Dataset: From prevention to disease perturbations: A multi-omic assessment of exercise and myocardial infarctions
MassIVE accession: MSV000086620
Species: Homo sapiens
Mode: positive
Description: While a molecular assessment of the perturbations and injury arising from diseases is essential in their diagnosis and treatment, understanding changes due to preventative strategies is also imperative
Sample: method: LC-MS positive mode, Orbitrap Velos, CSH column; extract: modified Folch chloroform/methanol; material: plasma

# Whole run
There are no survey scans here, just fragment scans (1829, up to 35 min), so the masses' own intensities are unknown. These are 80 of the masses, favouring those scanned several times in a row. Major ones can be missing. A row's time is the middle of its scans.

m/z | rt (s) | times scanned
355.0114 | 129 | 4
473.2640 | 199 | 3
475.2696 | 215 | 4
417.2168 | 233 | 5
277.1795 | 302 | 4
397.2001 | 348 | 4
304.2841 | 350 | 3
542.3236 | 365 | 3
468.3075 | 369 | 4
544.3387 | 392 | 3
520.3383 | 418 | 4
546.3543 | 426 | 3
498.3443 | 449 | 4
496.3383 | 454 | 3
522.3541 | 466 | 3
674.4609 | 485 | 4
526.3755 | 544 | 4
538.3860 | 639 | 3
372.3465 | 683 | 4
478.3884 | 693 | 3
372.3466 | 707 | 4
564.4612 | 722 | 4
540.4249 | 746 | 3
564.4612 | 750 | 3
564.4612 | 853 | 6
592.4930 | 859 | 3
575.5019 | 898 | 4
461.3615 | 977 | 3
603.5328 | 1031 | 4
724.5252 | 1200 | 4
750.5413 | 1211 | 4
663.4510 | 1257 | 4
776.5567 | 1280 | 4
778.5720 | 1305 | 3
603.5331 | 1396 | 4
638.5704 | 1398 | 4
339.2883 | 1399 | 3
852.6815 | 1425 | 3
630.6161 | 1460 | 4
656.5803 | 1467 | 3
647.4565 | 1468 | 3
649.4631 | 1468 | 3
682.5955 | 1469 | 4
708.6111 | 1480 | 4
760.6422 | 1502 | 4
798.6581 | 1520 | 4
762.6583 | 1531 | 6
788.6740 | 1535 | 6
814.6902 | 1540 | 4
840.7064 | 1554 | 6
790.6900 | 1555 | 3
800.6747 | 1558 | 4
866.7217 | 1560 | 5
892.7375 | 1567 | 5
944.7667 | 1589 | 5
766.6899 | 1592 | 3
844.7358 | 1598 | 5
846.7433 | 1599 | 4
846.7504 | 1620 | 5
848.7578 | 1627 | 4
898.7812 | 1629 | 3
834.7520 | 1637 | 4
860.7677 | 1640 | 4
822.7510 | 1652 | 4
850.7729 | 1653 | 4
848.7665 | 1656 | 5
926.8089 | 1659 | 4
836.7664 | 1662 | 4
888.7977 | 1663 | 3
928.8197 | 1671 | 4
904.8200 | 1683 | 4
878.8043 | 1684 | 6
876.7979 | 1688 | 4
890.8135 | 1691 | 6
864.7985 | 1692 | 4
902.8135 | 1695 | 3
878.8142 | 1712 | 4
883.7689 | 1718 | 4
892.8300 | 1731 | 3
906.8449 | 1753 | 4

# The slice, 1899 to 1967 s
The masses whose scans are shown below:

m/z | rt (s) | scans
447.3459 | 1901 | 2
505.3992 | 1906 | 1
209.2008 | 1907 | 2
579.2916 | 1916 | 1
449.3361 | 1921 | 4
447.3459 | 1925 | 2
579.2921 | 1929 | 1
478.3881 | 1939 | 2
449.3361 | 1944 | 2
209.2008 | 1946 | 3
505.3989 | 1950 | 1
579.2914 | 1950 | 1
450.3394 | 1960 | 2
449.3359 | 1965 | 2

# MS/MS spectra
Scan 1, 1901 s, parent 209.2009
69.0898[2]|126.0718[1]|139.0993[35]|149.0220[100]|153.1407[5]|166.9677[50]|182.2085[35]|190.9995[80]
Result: Ion formula probably C13H25N2+. May be an in-source fragment. Some main peaks are unassigned, so the spectrum may be mixed.

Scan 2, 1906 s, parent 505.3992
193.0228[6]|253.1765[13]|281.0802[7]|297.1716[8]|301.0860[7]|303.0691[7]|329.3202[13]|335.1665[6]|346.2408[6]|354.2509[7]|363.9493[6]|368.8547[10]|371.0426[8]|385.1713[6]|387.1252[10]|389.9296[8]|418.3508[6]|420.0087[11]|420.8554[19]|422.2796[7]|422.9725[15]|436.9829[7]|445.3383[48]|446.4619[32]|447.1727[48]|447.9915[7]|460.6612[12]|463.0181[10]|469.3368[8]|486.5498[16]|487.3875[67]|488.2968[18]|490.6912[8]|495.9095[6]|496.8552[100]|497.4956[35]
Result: Ion formula probably C30H53N2O4+. A better scan would help confirm this.

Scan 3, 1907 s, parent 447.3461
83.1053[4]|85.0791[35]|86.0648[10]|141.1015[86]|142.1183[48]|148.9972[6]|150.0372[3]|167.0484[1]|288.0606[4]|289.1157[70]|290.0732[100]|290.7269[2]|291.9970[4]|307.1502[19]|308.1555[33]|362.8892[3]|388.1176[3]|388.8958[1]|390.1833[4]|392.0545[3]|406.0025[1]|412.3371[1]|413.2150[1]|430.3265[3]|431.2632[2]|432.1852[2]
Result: Ion formula probably C28H47O4+. A better scan would help confirm this. Some main peaks are unassigned, so the spectrum may be mixed.

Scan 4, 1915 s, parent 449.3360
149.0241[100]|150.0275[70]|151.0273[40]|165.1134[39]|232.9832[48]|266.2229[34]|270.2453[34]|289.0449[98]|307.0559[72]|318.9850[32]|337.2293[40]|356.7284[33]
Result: Ion formula probably C26H45N2O4+. A better scan would help confirm this.

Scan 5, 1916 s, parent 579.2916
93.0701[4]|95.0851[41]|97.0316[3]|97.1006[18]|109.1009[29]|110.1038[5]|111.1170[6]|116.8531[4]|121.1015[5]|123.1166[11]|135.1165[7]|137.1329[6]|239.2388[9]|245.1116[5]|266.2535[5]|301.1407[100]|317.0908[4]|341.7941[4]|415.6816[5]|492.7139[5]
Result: Ion formula probably C32H44NaO8+. Confidence 0.59.
Assigned peaks:
301.1407: C16H22NaO4+
137.1329: C10H17+
135.1165: C10H15+
123.1166: C9H15+
121.1015: C9H13+
111.1170: C8H15+
109.1009: C8H13+
97.1006: C7H13+
95.0851: C7H11+
93.0701: C7H9+

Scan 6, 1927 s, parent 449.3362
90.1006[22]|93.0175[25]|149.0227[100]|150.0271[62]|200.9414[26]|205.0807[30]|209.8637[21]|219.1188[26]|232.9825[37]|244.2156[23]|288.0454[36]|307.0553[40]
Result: Ion formula probably C26H45N2O4+.

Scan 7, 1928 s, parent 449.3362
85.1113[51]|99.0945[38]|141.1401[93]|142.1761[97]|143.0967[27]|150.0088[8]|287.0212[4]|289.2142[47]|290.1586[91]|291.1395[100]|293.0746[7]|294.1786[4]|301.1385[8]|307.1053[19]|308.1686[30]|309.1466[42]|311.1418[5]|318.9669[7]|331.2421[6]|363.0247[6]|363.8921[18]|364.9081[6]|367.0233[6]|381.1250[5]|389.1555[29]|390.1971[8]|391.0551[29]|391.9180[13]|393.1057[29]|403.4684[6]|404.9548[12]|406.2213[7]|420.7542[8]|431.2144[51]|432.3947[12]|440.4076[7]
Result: Ion formula probably C26H45N2O4+. A better scan would help confirm this. Some main peaks are unassigned, so the spectrum may be mixed.

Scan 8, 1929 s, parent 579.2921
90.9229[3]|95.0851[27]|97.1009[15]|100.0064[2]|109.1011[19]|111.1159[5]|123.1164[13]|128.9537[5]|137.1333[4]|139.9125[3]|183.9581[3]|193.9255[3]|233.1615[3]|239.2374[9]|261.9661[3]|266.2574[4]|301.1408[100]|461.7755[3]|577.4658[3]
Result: Ion formula probably C32H44NaO8+. Confidence 0.59.
Assigned peaks:
301.1408: C16H22NaO4+
239.2374: C16H31O+
137.1333: C10H17+
123.1164: C9H15+
111.1159: C8H15+
109.1011: C8H13+
97.1009: C7H13+
95.0851: C7H11+

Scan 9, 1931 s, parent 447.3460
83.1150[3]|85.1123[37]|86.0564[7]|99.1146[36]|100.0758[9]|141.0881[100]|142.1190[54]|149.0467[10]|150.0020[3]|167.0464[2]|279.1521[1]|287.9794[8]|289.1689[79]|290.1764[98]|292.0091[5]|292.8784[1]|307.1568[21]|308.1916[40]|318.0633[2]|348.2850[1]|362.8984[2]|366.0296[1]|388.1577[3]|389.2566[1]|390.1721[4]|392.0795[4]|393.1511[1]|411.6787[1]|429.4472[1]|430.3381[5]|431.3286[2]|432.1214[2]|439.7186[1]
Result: Ion formula probably C28H47O4+. A better scan would help confirm this. Some main peaks are unassigned, so the spectrum may be mixed.

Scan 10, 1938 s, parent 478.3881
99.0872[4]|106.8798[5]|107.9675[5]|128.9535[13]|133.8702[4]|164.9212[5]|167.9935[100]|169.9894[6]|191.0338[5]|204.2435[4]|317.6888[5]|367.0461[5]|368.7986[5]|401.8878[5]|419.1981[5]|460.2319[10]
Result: Ion formula probably C29H52NO4+. A better scan would help confirm this. Some main peaks are unassigned, so the spectrum may be mixed.

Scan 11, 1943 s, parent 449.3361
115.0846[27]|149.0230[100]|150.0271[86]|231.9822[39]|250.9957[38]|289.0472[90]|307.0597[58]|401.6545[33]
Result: Ion formula probably C26H45N2O4+. A better scan would help confirm this.

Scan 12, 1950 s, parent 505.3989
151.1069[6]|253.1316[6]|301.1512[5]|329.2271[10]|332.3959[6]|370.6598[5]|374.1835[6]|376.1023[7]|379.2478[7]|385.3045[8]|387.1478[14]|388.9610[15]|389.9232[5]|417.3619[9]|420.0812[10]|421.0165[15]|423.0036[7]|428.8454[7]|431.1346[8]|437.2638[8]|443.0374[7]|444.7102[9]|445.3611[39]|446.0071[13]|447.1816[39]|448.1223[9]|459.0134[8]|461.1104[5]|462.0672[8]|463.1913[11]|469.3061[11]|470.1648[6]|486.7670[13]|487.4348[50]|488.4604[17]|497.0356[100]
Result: Ion formula probably C30H53N2O4+. A better scan would help confirm this. Some main peaks are unassigned, so the spectrum may be mixed.

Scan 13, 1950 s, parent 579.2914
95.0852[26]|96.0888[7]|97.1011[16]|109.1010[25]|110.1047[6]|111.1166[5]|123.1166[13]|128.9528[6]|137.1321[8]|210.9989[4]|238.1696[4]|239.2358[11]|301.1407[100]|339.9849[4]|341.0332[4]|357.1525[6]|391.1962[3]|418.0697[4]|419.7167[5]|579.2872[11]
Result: Ion formula probably C32H44NaO8+. Confidence 0.59.
Assigned peaks:
579.2872: C32H44NaO8+ precursor
301.1407: C16H22NaO4+
239.2358: C16H31O+
137.1321: C10H17+
123.1166: C9H15+
111.1166: C8H15+
109.1010: C8H13+
97.1011: C7H13+
95.0852: C7H11+

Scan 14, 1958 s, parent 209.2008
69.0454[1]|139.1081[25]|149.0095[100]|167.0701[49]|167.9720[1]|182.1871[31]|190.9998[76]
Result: Reads as siloxane background ion. A better scan would help confirm this. Confidence 0.93.

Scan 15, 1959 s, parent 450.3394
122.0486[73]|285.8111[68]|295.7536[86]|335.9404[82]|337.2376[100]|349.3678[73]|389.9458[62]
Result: Ion formula probably C26H45N2O4+. What was isolated is the M+1 isotope of that ion.

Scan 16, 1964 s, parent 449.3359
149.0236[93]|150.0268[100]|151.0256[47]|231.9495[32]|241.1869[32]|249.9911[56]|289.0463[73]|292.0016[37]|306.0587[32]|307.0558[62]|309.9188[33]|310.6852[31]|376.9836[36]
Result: Ion formula probably C26H45N2O4+. A better scan would help confirm this.

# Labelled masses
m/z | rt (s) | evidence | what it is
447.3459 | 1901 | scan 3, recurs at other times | tentatively C28H47O4+ (the spectrum may be mixed) (perhaps background, or a peak's tail)
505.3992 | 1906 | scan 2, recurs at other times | tentatively C30H53N2O4+ (perhaps background, or a peak's tail)
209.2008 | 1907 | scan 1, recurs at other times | tentatively C13H25N2+ (the spectrum may be mixed) (perhaps background, or a peak's tail)
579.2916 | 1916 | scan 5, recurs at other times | tentatively C32H44NaO8+ (perhaps background, or a peak's tail)
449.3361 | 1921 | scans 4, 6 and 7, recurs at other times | tentatively C26H45N2O4+ (perhaps background, or a peak's tail)
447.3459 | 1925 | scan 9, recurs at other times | tentatively C28H47O4+ (the spectrum may be mixed) (perhaps background, or a peak's tail)
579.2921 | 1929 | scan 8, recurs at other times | tentatively C32H44NaO8+ (perhaps background, or a peak's tail)
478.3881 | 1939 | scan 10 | tentatively C29H52NO4+ (the spectrum may be mixed)
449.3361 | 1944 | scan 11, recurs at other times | tentatively C26H45N2O4+ (perhaps background, or a peak's tail)
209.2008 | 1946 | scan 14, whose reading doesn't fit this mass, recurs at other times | no label (perhaps background, or a peak's tail)
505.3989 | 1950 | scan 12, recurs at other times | tentatively C30H53N2O4+ (the spectrum may be mixed) (perhaps background, or a peak's tail)
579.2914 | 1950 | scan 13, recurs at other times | tentatively C32H44NaO8+ (perhaps background, or a peak's tail)
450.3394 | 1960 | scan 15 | perhaps an isotope peak of C26H45N2O4+
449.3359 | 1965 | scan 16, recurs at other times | tentatively C26H45N2O4+ (perhaps background, or a peak's tail)